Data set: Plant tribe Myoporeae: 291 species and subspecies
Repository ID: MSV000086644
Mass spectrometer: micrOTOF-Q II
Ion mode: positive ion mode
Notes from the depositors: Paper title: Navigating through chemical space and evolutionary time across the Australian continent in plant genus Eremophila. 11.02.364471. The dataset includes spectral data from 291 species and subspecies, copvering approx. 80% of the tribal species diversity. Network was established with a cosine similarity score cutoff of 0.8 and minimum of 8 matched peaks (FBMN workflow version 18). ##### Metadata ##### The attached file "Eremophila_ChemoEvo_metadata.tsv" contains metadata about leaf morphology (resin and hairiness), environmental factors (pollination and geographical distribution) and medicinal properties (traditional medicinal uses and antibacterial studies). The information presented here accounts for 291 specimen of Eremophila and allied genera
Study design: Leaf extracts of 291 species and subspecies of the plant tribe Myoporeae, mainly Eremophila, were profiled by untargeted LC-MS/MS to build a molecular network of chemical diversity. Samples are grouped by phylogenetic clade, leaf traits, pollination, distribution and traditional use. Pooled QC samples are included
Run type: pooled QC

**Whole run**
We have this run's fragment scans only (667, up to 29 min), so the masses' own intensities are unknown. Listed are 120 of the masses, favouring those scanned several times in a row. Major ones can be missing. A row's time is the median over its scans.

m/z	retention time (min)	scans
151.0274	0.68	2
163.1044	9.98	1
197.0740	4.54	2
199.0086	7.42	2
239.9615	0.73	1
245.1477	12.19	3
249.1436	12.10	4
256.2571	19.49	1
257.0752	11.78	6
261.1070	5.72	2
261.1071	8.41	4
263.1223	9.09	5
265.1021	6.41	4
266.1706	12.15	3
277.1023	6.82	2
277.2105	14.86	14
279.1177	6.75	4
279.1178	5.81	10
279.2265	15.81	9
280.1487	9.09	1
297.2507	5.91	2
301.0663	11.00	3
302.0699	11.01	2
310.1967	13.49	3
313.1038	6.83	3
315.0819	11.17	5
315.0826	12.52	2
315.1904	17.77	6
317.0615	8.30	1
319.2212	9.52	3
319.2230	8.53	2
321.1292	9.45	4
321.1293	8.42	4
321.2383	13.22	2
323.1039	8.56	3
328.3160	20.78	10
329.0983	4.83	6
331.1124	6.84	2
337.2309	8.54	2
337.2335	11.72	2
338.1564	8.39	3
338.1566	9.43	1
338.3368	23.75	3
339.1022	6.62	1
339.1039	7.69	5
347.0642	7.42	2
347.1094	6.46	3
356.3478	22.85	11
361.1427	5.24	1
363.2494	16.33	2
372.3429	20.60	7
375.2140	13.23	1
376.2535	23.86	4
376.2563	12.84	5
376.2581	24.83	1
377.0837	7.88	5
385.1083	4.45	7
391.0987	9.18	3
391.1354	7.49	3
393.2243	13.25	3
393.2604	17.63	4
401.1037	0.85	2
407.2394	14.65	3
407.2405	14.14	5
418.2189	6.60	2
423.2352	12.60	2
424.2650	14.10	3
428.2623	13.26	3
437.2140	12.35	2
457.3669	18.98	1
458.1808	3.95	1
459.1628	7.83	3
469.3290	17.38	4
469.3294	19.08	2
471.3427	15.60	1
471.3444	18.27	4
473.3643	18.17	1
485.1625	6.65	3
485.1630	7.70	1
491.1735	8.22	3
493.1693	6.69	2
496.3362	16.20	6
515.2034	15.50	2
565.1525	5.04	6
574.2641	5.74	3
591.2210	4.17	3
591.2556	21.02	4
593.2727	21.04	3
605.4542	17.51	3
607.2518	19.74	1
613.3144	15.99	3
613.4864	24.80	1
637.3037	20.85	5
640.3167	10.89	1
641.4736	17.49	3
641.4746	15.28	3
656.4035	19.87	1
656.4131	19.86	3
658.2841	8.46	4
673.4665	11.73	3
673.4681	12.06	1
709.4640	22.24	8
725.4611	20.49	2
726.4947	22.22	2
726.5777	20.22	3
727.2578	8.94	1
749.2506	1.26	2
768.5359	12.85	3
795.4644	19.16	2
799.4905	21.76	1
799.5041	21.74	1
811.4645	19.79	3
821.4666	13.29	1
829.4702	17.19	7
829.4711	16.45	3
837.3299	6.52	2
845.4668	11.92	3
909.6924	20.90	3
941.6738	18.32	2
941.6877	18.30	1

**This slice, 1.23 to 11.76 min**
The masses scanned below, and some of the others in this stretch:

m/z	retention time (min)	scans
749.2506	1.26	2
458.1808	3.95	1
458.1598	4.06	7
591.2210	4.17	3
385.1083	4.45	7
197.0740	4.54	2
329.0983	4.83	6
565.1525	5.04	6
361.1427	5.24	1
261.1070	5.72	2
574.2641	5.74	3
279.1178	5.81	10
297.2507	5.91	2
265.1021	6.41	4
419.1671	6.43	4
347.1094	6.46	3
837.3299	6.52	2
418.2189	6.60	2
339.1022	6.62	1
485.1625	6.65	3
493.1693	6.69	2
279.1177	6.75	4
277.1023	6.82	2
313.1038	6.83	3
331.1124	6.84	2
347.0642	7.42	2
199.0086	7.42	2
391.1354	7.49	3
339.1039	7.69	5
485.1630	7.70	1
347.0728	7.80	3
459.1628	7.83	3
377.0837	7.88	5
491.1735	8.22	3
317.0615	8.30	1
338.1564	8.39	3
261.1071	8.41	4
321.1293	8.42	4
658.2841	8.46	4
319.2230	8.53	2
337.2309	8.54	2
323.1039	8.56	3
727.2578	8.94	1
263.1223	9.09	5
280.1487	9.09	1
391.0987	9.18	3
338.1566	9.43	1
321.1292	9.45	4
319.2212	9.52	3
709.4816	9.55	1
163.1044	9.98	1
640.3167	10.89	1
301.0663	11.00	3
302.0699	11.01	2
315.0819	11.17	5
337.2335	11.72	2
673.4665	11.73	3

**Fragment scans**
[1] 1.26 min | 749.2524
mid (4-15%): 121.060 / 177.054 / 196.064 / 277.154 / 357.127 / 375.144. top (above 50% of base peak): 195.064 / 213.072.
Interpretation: Tentative composition C32H45O20+. Estimated probability 0.90.
Peak assignments:
177.054 C10H9O3+
195.064 C10H11O4+
357.127 C27H17O+
375.144 C20H23O7+

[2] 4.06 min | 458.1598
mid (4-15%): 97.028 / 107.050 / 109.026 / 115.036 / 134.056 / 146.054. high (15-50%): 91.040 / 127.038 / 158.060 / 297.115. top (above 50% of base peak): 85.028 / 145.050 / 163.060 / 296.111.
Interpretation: Likely amygdalin, N#CC(OC1OC(COC2OC(CO)C(O)C(O)C2O)C(O)C(O)C1O)c1ccccc1 or a close isomer (C20H27NO11, [M+H]+). This scan alone may not settle the call. Estimated probability 0.88.
Peak assignments:
85.028 C4H5O2+
91.040 C3H7O3+
97.028 C5H5O2+
107.050 C7H7O+
127.038 C6H7O3+
145.050 C6H9O4+
158.060 C10H8NO+
163.060 C6H11O5+
296.111 C14H18NO6+
Chance of each structure for C20H27NO11 [M+H]+:
amygdalin, N#CC(OC1OC(COC2OC(CO)C(O)C(O)C2O)C(O)C(O)C1O)c1ccccc1 (0.17)
other (0.83)

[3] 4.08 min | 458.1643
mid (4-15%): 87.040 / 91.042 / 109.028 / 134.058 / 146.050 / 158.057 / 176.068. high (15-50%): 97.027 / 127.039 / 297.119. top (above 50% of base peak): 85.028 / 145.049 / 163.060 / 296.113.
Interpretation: [M+H]+ of C20H27NO11: amygdalin, N#CC(OC1OC(COC2OC(CO)C(O)C(O)C2O)C(O)C(O)C1O)c1ccccc1, or an isomer much like it. This scan alone may not settle the call. Estimated probability 0.92.
Peak assignments:
85.028 C4H5O2+
97.027 C5H5O2+
109.028 C6H5O2+
127.039 C6H7O3+
145.049 C6H9O4+
163.060 C6H11O5+
296.113 C14H18NO6+
297.119 C11H21O9+
Chance of each structure for C20H27NO11 [M+H]+:
amygdalin, N#CC(OC1OC(COC2OC(CO)C(O)C(O)C2O)C(O)C(O)C1O)c1ccccc1 (0.19)
other (0.81)

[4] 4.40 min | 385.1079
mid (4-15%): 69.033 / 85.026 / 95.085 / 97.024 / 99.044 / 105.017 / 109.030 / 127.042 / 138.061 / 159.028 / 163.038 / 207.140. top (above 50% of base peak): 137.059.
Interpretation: Likely formula C17H20O10 ([M+H]+, ion C17H21O10+). Estimated probability 0.73.
Peak assignments:
69.033 C4H5O+
95.085 C7H11+
99.044 C5H7O2+
105.017 C3H5O4+
109.030 C6H5O2+
137.059 C8H9O2+
159.028 C6H7O5+
163.038 C9H7O3+
207.140 C13H19O2+

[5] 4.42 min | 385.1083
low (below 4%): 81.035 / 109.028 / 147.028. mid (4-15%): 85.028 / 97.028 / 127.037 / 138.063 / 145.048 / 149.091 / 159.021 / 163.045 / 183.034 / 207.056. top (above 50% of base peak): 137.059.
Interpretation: Likely formula C17H20O10 ([M+H]+, ion C17H21O10+). Estimated probability 0.72. Class: Organooxygen compounds.
Peak assignments:
85.028 C4H5O2+
97.028 C5H5O2+
137.059 C8H9O2+
145.048 C6H9O4+

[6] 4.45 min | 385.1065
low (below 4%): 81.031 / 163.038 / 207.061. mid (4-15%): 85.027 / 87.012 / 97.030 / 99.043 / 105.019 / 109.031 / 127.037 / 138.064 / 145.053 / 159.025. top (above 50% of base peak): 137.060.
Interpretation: Likely formula C17H20O10 ([M+H]+, ion C17H21O10+). Estimated probability 0.74.
Peak assignments:
85.027 C4H5O2+
97.030 C5H5O2+
99.043 C5H7O2+
105.019 C3H5O4+
127.037 C6H7O3+
137.060 C8H9O2+

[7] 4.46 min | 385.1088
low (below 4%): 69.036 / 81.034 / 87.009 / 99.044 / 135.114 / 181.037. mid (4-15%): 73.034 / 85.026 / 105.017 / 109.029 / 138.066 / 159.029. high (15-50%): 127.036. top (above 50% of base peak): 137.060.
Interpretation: Likely formula C17H20O10 ([M+H]+, ion C17H21O10+). Estimated probability 0.73.
Peak assignments:
85.026 C4H5O2+
105.017 C3H5O4+
109.029 C6H5O2+
137.060 C8H9O2+
159.029 C6H7O5+

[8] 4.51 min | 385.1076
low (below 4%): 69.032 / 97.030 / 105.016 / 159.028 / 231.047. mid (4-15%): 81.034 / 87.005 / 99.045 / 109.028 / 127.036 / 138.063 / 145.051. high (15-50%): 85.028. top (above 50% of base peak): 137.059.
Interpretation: Likely formula C17H20O10 ([M+H]+, ion C17H21O10+). Estimated probability 0.74.
Peak assignments:
81.034 C5H5O+
85.028 C4H5O2+
99.045 C5H7O2+
109.028 C6H5O2+
137.059 C8H9O2+
145.051 C6H9O4+

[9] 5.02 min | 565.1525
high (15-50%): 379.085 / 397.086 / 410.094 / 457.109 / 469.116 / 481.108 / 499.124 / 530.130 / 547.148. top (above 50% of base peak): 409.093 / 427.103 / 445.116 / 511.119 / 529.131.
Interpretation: Likely formula C26H28O14 ([M+H]+, ion C26H29O14+). This scan alone may not settle the call. Estimated probability 0.91.
Peak assignments:
379.085 C14H19O12+
409.093 C15H21O13+
445.116 C22H21O10+
457.109 C23H21O10+
469.116 C24H21O10+
481.108 C25H21O10+
499.124 C25H23O11+
511.119 C26H23O11+
529.131 C26H25O12+
547.148 C26H27O13+

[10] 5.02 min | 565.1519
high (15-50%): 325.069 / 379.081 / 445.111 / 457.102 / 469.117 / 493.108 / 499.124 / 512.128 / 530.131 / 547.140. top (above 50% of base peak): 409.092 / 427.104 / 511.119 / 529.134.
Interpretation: Likely formula C26H28O14 ([M+H]+, ion C26H29O14+). Estimated probability 0.92. Class: Flavonoids. This scan alone may not settle the call.
Peak assignments:
325.069 C18H13O6+
445.111 C22H21O10+
457.102 C19H21O13+
469.117 C24H21O10+
493.108 C26H21O10+
499.124 C25H23O11+
511.119 C26H23O11+
529.134 C26H25O12+
547.140 C26H27O13+

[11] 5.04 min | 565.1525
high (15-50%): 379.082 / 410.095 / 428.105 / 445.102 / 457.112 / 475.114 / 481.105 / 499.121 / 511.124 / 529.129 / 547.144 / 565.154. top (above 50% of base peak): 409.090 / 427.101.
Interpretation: Likely formula C26H28O14 ([M+H]+, ion C26H29O14+). This scan alone may not settle the call. Estimated probability 0.91.
Peak assignments:
427.101 C22H19O9+
445.102 C18H21O13+
457.112 C23H21O10+
499.121 C25H23O11+
511.124 C26H23O11+
529.129 C26H25O12+
547.144 C26H27O13+
565.154 precursor

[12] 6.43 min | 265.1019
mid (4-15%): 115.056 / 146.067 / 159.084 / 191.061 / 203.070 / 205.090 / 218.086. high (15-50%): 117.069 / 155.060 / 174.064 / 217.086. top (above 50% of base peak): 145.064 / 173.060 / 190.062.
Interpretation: Probably not a sample metabolite as such: calcium adduct ion, CaC12H19NO3+. Estimated probability 0.54.

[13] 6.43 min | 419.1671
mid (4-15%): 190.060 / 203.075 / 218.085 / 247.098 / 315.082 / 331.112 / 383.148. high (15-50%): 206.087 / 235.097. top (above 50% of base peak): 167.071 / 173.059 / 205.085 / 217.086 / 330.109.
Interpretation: Likely syringaresinol, COc1cc(C2OCC3C(c4cc(OC)c(O)c(OC)c4)OCC23)cc(OC)c1O (C22H26O8, [M+H]+). This scan alone may not settle the call. Estimated probability 0.75.
Peak assignments:
167.071 C9H11O3+
173.059 C11H9O2+
205.085 C12H13O3+
217.086 C13H13O3+
235.097 C13H15O4+
247.098 C14H15O4+
383.148 C22H23O6+
Chance of each structure for C22H26O8 [M+H]+:
syringaresinol, COc1cc(C2OCC3C(c4cc(OC)c(O)c(OC)c4)OCC23)cc(OC)c1O (0.75)
other (0.25)

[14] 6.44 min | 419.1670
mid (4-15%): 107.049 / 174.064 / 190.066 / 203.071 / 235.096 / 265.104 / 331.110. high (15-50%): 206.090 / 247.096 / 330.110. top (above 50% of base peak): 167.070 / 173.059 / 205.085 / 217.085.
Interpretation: Likely syringaresinol, COc1cc(C2OCC3C(c4cc(OC)c(O)c(OC)c4)OCC23)cc(OC)c1O (C22H26O8, [M+H]+). Estimated probability 0.77. Class: Furanoid lignans.
Peak assignments:
107.049 C7H7O+
167.070 C9H11O3+
173.059 C11H9O2+
203.071 C12H11O3+
205.085 C12H13O3+
217.085 C13H13O3+
235.096 C13H15O4+
247.096 C14H15O4+
265.104 C14H17O5+
Chance of each structure for C22H26O8 [M+H]+:
syringaresinol, COc1cc(C2OCC3C(c4cc(OC)c(O)c(OC)c4)OCC23)cc(OC)c1O (0.77)
other (0.23)

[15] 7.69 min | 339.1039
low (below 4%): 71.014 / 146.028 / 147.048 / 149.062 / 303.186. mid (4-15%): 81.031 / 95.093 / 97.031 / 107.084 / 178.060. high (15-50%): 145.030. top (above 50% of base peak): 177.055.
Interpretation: Tentative composition C16H19O8+. Estimated probability 0.79. Class: Cinnamic acids and derivatives.
Peak assignments:
107.084 C8H11+
145.030 C9H5O2+
177.055 C10H9O3+

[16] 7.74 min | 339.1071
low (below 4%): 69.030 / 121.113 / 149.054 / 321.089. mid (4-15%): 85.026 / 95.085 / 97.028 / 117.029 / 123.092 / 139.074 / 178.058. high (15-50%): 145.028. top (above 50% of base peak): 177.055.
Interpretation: [M+H-H2O]+ of C16H20O9; a weak lead is HY-N2723, COc1cc(C=CC(=O)OCC2OC(O)C(O)C(O)C2O)ccc1O or something close to it. Estimated probability 0.50.
Peak assignments:
95.085 C7H11+
97.028 C5H5O2+
139.074 C8H11O2+
145.028 C9H5O2+
177.055 C10H9O3+
Chance of each structure for C16H20O9 [M+H-H2O]+:
HY-N2723, COc1cc(C=CC(=O)OCC2OC(O)C(O)C(O)C2O)ccc1O (0.11)
Feruloyl Hexoside, COc1cc(C=CC(=O)OC2OC(CO)C(O)C(O)C2O)ccc1O (0.11)
other (0.78)

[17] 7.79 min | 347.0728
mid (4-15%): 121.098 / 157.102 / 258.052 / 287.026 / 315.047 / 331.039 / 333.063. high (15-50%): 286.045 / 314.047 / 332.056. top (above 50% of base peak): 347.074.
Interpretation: Tentative composition C17H15O8+. This scan alone may not settle the call.

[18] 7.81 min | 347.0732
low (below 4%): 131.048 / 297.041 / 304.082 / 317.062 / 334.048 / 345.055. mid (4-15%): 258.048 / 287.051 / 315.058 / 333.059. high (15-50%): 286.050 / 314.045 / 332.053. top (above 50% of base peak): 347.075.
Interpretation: Tentative composition C17H15O8+. Estimated probability 0.79.
Peak assignments:
131.048 C9H7O+
297.041 C16H9O6+
317.062 C16H13O7+
333.059 C16H13O8+
347.075 precursor

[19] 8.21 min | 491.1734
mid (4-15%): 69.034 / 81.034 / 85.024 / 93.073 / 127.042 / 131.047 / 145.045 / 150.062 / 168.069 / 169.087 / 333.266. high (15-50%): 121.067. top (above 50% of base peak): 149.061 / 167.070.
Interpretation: Likely formula C21H30O13 ([M+H]+, ion C21H31O13+). Estimated probability 0.73.
Peak assignments:
69.034 C4H5O+
81.034 C5H5O+
131.047 C9H7O+
149.061 C9H9O2+
167.070 C9H11O3+
169.087 C9H13O3+

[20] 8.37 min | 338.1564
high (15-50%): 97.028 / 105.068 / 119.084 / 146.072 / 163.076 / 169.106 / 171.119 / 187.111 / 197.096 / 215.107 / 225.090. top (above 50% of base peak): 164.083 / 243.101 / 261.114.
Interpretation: Probably not a sample metabolite as such: calcium adduct ion, CaC18H27O2Na+. Estimated probability 0.52.

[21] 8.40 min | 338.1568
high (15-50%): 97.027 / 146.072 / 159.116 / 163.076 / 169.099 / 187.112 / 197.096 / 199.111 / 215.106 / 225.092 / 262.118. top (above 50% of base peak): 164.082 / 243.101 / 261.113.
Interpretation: Probably not a sample metabolite as such: calcium adduct ion, CaC18H27O2Na+. Estimated probability 0.52.

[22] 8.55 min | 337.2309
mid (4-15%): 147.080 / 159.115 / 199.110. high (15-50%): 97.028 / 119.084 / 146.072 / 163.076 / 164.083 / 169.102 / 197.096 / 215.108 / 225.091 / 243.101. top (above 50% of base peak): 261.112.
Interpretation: Probably not a sample metabolite as such: calcium adduct ion, CaC18H35NO2+. Estimated probability 0.53.

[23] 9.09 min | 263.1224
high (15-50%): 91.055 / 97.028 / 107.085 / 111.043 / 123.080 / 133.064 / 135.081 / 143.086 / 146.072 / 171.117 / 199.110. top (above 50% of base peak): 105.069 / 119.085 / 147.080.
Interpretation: Tentative composition C13H20NaO4+. This spectrum alone may not be enough to confirm it. Estimated probability 0.53.
Peak assignments:
91.055 C7H7+
97.028 C5H5O2+
105.069 C8H9+
119.085 C9H11+
123.080 C8H11O+
135.081 C9H11O+
143.086 C11H11+
171.117 C13H15+
199.110 C12H16NaO+

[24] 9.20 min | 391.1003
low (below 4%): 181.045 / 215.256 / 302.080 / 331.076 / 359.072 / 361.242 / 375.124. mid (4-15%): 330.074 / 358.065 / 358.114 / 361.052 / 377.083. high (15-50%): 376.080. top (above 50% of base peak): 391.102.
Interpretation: Tentative composition C19H19O9+. Estimated probability 0.68.
Peak assignments:
359.072 C18H15O8+
361.052 C17H13O9+
391.102 precursor

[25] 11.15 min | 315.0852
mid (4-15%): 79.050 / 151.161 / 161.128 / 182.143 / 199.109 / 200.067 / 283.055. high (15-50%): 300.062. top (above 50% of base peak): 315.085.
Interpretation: Tentative composition C17H15O6+. This scan alone may not settle the call. Estimated probability 0.78.
Peak assignments:
199.109 C14H15O+
315.085 precursor
Chance of each structure:
Pectolinarigenin, COc1ccc(-c2cc(=O)c3c(O)c(OC)c(O)cc3o2)cc1 as [M+H]+ (0.09)
Velutin, COc1cc(O)c2c(=O)cc(-c3ccc(O)c(OC)c3)oc2c1 as [M+H]+ (0.06)
Rosinidin, COc1cc(-c2oc3cc(=[O+]C)cc(O)c-3cc2O)ccc1O as [M]+ (0.05)
Ermanin, COc1ccc(-c2oc3cc(O)cc(O)c3c(=O)c2OC)cc1 as [M+H]+ (0.05)
other (0.75)

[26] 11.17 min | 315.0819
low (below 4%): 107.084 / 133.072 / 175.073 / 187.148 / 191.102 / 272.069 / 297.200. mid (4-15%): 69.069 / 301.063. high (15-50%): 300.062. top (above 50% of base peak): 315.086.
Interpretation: Reads as metal adduct ion. Estimated probability 0.62.

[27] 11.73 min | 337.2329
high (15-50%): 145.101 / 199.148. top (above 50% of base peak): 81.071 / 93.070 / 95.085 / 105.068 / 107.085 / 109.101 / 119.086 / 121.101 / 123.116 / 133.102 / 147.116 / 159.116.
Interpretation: Likely formula C20H32O4 ([M+H]+, ion C20H33O4+). Estimated probability 0.85.
Peak assignments:
81.071 C6H9+
93.070 C7H9+
95.085 C7H11+
105.068 C8H9+
107.085 C8H11+
109.101 C8H13+
119.086 C9H11+
121.101 C9H13+
123.116 C9H15+
133.102 C10H13+
145.101 C11H13+
147.116 C11H15+
159.116 C12H15+

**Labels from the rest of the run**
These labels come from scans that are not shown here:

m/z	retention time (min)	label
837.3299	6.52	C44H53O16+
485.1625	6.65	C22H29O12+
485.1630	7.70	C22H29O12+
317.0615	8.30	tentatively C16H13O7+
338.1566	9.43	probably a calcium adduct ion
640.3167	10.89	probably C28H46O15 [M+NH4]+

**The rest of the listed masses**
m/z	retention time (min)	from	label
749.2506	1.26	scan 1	tentatively C32H45O20+
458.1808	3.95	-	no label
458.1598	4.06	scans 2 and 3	likely amygdalin or an isomer, C20H27NO11 [M+H]+
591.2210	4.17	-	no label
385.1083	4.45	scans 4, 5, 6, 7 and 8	probably C17H20O10 [M+H]+
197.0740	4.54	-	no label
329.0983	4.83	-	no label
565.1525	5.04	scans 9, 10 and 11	probably C26H28O14 [M+H]+
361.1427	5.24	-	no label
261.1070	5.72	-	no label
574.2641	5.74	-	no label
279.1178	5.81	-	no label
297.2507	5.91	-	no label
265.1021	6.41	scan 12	probably a calcium adduct ion
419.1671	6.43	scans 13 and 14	likely syringaresinol, C22H26O8 [M+H]+
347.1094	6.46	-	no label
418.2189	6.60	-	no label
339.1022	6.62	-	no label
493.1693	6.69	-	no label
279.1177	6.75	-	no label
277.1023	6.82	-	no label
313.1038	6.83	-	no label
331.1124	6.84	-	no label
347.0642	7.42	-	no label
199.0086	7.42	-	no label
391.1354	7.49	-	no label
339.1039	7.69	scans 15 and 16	tentatively HY-N2723 or an isomer, C16H20O9 [M+H-H2O]+
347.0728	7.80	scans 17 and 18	tentatively C17H15O8+
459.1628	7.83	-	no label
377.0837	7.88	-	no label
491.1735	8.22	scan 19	probably C21H30O13 [M+H]+
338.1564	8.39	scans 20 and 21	probably a calcium adduct ion
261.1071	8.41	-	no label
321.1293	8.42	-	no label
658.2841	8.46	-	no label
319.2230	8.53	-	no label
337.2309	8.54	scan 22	probably a calcium adduct ion
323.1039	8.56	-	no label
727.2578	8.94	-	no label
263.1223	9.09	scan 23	tentatively C13H20NaO4+
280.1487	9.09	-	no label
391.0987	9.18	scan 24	tentatively C19H19O9+
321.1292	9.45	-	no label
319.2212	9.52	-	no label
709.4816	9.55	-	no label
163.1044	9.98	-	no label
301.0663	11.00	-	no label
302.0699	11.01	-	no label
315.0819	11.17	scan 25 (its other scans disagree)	tentatively C17H15O6+
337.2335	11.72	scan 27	probably C20H32O4 [M+H]+
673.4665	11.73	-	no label